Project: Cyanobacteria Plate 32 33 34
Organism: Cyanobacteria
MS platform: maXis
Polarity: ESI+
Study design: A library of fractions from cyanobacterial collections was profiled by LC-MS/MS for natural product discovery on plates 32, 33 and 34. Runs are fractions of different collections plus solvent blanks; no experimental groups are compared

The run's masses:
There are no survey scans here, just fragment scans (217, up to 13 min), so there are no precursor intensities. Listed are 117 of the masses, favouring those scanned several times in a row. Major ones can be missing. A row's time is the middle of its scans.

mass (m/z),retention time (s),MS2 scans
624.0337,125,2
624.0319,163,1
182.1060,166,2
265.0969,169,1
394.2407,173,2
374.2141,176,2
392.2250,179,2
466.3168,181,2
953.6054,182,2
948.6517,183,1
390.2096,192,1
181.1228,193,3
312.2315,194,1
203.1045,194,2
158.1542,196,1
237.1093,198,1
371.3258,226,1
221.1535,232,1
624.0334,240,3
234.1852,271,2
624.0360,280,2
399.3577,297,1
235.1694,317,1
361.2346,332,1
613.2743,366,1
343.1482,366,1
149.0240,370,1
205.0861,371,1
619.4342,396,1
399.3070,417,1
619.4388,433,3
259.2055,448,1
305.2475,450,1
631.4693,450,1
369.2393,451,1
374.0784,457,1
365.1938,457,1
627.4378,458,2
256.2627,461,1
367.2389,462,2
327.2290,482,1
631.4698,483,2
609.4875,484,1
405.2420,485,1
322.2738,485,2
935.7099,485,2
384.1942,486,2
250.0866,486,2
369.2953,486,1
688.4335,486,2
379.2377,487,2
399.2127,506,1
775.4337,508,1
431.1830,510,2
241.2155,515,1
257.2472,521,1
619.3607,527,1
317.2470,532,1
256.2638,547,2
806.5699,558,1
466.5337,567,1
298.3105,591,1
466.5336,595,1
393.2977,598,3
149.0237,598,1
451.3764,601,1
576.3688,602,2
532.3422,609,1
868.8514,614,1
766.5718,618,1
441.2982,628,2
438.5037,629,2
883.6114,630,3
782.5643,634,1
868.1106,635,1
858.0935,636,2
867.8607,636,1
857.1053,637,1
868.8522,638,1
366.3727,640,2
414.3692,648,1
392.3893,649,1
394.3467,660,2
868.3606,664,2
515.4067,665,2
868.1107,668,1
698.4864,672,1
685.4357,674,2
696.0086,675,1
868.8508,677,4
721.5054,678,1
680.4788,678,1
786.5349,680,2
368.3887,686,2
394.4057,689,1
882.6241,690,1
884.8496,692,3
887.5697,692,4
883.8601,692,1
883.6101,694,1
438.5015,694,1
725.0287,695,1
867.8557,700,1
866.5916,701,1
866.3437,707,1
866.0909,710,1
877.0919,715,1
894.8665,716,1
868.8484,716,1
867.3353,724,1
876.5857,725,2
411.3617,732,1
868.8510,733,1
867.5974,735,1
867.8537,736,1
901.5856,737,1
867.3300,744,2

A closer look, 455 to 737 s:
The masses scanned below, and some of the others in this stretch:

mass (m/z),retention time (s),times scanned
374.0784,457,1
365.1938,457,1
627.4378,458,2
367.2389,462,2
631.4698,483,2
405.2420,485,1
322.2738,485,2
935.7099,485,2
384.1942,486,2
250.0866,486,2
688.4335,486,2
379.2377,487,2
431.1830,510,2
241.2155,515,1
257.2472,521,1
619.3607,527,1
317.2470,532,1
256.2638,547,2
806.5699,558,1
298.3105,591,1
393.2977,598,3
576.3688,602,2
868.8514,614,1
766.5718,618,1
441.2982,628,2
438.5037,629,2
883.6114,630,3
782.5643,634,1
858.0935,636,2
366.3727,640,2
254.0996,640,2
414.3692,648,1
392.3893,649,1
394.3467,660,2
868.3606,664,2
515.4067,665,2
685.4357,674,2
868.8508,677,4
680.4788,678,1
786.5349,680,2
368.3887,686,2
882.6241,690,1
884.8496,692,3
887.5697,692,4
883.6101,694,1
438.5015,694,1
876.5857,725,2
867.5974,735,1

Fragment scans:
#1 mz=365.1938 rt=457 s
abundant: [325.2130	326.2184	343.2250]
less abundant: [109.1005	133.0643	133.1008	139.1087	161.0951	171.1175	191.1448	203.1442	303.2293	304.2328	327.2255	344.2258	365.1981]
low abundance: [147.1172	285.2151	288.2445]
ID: Fragments with one fitting formula: 171.1175 C13H15+, 133.1008 C10H13+, 109.1005 C8H13+. No formula scored well. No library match.

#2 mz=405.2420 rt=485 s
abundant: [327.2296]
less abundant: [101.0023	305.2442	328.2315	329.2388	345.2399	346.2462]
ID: Candidate ion formulas, none certain: C19H37N2O5S+ 0.11. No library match.

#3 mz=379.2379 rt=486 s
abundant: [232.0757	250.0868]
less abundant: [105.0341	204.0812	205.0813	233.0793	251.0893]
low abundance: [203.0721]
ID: Composition C24H31N2O2+; not identified further. This ion alone may not settle the call. Some main peaks are unassigned, so the spectrum may be mixed.

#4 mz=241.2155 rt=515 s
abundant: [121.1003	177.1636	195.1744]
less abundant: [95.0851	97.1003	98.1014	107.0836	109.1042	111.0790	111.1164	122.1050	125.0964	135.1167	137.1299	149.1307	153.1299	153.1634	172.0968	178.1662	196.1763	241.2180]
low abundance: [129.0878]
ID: Composition C15H29O2+; not identified further.
Fragment ions: 95.0851: C7H11+; 97.1003: C7H13+; 111.1164: C8H15+; 121.1003: C9H13+; 125.0964: C8H13O+; 153.1634: C11H21+ (loss of C4H8O2); 177.1636: C13H21+; 195.1744: C13H23O+ (loss of C2H6O); 241.2180: precursor

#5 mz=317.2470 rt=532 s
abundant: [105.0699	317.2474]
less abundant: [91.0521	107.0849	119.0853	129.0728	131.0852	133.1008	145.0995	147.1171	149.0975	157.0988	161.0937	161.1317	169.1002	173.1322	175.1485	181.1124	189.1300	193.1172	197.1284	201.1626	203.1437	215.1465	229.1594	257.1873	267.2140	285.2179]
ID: Composition C21H33O2+; not identified further.
Fragment ions: 105.0699: C8H9+; 107.0849: C8H11+; 119.0853: C9H11+; 131.0852: C10H11+; 133.1008: C10H13+; 147.1171: C11H15+; 161.1317: C12H17+; 169.1002: C13H13+; 173.1322: C13H17+; 175.1485: C13H19+; 201.1626: C15H21+; 203.1437: C14H19O+; 229.1594: C16H21O+ (loss of C5H12O); 317.2474: precursor
Structure candidates for C21H32O2 [M+H]+, most likely first: 0.10 5beta-pregnan-3,20-dione, CC(=O)C1CCC2C3CCC4CC(=O)CCC4(C)C3CCC12C; 0.04 C=CC12CCC(O)CC1=CCC1C2CCC2(C)C(OC)CCC12; 0.86 not listed

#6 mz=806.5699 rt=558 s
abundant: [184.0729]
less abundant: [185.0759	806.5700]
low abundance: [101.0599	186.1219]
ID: Level 3: PC 38:6 | C46H80NO8P | [M+H]+.
Fragment ions: 101.0599: C5H9O2+; 184.0729: C5H15NO4P+; 806.5700: precursor

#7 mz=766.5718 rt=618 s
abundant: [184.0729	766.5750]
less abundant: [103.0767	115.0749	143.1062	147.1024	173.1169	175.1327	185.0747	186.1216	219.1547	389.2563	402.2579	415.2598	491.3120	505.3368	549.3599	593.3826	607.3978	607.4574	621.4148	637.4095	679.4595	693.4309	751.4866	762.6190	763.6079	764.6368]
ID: ether phosphatidylcholine; PC O-36:5; C44H80NO7P; [M+H]+.
Fragment ions: 115.0749: C6H11O2+; 143.1062: C8H15O2+; 147.1024: C7H15O3+; 173.1169: C9H17O3+; 175.1327: C9H19O3+; 184.0729: C5H15NO4P+; 415.2598: C22H40O5P+; 491.3120: C25H48O7P+; 766.5750: precursor

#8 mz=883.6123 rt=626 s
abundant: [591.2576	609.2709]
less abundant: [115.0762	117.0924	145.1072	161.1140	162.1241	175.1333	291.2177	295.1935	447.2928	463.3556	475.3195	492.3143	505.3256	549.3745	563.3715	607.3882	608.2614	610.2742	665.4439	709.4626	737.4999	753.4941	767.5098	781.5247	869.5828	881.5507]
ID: Fragments with one fitting formula: 145.1072 C5H13N4O+, 115.0762 C6H11O2+. No formula scored well. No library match.

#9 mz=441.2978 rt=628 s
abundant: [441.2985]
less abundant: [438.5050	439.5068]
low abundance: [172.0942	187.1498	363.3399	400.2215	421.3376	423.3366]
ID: Tentative composition C26H42NaO4+. This ion alone may not settle the call.

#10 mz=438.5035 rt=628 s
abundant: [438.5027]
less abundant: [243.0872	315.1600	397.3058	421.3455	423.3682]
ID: Tentative composition C30H64N+. A better scan would help confirm this.

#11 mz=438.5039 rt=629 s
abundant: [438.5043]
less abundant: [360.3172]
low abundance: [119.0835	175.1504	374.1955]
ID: Tentative composition C30H64N+.

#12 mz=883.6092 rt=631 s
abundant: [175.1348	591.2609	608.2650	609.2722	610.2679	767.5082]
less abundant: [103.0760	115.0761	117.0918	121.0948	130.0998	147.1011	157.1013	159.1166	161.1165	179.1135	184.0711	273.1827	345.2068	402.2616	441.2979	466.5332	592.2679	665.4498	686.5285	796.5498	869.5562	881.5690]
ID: Fragments with one fitting formula: 159.1166 C12H15+, 157.1013 C12H13+, 117.0918 C6H13O2+, 115.0761 C6H11O2+, 103.0760 C5H11O2+. No formula scored well. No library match.

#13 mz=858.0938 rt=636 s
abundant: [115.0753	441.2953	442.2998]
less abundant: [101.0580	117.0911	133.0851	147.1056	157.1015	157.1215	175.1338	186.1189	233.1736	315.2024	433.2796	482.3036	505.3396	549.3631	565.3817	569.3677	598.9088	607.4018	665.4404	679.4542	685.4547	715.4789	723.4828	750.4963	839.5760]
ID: Fragments with one fitting formula: 157.1015 C12H13+. No formula scored well. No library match.

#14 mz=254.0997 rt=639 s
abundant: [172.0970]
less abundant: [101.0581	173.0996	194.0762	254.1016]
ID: C10H17NNaO5+; most likely C10H17NO5 as [M+Na]+. No structure assigned. Class: Carboxylic acids and derivatives. A better scan would help confirm this.
Fragment ions: 172.0970: C8H14NO3+ (loss of C2H3NaO2); 254.1016: precursor
Structure candidates for C10H17NO5 [M+Na]+, most likely first: 0.25 2-[acetyl(2-acetyloxyethyl)amino]ethyl acetate, CC(=O)OCCN(CCOC(C)=O)C(C)=O; 0.05 CC(=O)OC1CN2CCC(O)C2C(O)C1O; 0.03 (2-acetamido-3-acetyloxy-2-methylpropyl) acetate, CC(=O)NC(C)(COC(C)=O)COC(C)=O; 0.67 not listed

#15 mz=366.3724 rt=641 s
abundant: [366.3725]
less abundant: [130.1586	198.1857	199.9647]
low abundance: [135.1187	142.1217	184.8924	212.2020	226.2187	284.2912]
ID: C24H48NO+; most likely C24H47NO as [M+H]+. No structure assigned.
Fragment ions: 130.1586: C8H20N+; 142.1217: C8H16NO+; 198.1857: C12H24NO+; 212.2020: C13H26NO+; 366.3725: precursor

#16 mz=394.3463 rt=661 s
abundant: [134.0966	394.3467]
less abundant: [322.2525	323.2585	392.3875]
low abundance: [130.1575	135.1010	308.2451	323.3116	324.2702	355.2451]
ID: [M+H]+ of C28H43N; best candidate, uncertain: DODPA, CC(C)(C)CC(C)(C)c1ccc(Nc2ccc(C(C)(C)CC(C)(C)C)cc2)cc1. Class: Benzene and substituted derivatives.
Fragment ions: 134.0966: C9H12N+; 322.2525: C23H32N+ (loss of C5H12); 323.2585: C23H33N+•; 324.2702: C23H34N+ (loss of C5H10); 394.3467: precursor
Structure candidates for C28H43N [M+H]+, most likely first: 0.67 DODPA, CC(C)(C)CC(C)(C)c1ccc(Nc2ccc(C(C)(C)CC(C)(C)C)cc2)cc1; 0.12 CCCCCC(C)(C)c1ccc(Nc2ccc(C(C)(C)CCCCC)cc2)cc1; 0.04 CCC(C)(C)C(C)(C)c1ccc(Nc2ccc(C(C)(C)C(C)(C)CC)cc2)cc1; 0.17 not listed

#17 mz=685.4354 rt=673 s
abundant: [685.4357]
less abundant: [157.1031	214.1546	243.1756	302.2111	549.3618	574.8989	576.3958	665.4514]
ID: Tentative composition C42H63NaO4P+. This ion alone may not settle the call.

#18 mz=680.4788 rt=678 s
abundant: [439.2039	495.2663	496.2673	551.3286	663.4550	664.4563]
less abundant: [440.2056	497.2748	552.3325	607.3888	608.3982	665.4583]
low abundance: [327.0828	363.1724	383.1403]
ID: [M+NH4]+ of C42H63O4P, probably Tris(2,4-di-tert-butylphenyl)phosphate, CC(C)(C)c1ccc(OP(=O)(Oc2ccc(C(C)(C)C)cc2C(C)(C)C)Oc2ccc(C(C)(C)C)cc2C(C)(C)C)c(C(C)(C)C)c1. Class: Organic phosphoric acids and derivatives.
Fragment ions: 383.1403: C22H24O4P+; 439.2039: C26H32O4P+; 495.2663: C30H40O4P+; 551.3286: C34H48O4P+; 607.3888: C38H56O4P+ (loss of C4H11N); 663.4550: C42H64O4P+ (loss of NH3)
Structure candidates for C42H63O4P [M+NH4]+, most likely first: 0.78 Tris(2,4-di-tert-butylphenyl)phosphate, CC(C)(C)c1ccc(OP(=O)(Oc2ccc(C(C)(C)C)cc2C(C)(C)C)Oc2ccc(C(C)(C)C)cc2C(C)(C)C)c(C(C)(C)C)c1; 0.22 not listed

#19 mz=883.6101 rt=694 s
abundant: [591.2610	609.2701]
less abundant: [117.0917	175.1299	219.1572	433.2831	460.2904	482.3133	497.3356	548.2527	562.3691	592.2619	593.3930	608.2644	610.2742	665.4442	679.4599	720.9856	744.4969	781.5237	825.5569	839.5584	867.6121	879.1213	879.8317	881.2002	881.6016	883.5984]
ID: Fragments with one fitting formula: 117.0917 C6H13O2+. No formula scored well. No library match.

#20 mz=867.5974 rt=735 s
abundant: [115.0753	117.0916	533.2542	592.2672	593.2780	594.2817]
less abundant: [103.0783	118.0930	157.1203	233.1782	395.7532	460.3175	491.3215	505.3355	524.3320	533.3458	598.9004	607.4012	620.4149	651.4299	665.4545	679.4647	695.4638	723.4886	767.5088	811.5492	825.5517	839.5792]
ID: Losses from the precursor: C3H6 to 825.5517. Fragments with one fitting formula: 117.0916 C6H13O2+. No formula scored well. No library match.

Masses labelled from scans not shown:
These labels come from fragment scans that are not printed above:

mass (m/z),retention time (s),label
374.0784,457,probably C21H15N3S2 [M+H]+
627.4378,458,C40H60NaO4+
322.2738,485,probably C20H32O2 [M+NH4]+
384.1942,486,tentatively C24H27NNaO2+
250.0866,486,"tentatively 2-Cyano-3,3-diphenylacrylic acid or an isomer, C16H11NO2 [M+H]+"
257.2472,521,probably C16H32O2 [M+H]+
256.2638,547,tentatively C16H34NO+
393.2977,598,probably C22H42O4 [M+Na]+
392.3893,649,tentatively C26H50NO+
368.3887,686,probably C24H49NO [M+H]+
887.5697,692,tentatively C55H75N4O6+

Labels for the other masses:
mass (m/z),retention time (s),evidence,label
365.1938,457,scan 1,unknown
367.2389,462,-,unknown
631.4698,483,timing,probably [2M+Na]+ of the molecule that gives 322.2738 (C20H32O2)
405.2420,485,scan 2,unknown
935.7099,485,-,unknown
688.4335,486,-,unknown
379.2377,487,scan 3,probably C24H31N2O2+ (the spectrum may be mixed)
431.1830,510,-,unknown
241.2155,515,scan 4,C15H29O2+
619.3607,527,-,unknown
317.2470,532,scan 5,C21H33O2+
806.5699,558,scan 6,"PC 38:6, C46H80NO8P [M+H]+"
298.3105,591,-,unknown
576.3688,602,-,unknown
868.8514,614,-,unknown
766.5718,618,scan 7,"PC O-36:5, C44H80NO7P [M+H]+"
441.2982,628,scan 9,tentatively C26H42NaO4+
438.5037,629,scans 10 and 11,tentatively C30H64N+
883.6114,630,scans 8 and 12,unknown
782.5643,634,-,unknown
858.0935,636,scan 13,unknown
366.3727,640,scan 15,probably C24H47NO [M+H]+
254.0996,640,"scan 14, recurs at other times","probably C10H17NO5 [M+Na]+ (perhaps background, or a peak's tail)"
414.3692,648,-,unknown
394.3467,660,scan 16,"tentatively DODPA, C28H43N [M+H]+, usually a lab contaminant"
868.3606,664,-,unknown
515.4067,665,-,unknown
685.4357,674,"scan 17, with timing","probably [M+Na]+ of the molecule that gives 680.4788 (likely Tris(2,4-di-tert-butylphenyl)phosphate), usually a lab contaminant"
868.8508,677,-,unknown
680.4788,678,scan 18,"likely Tris(2,4-di-tert-butylphenyl)phosphate, C42H63O4P [M+NH4]+, usually a lab contaminant"
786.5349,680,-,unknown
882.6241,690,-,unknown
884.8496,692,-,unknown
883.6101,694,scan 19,unknown
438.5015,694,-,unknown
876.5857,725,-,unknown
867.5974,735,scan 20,unknown

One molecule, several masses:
- At 485 s, 2 masses probably come from one molecule, C20H32O2: 322.2738 [M+NH4]+ and 631.4698 [2M+Na]+.
- At 678 s, 2 masses probably come from one molecule, likely Tris(2,4-di-tert-butylphenyl)phosphate (C42H63O4P), usually a lab contaminant: 680.4788 [M+NH4]+ and 685.4357 [M+Na]+.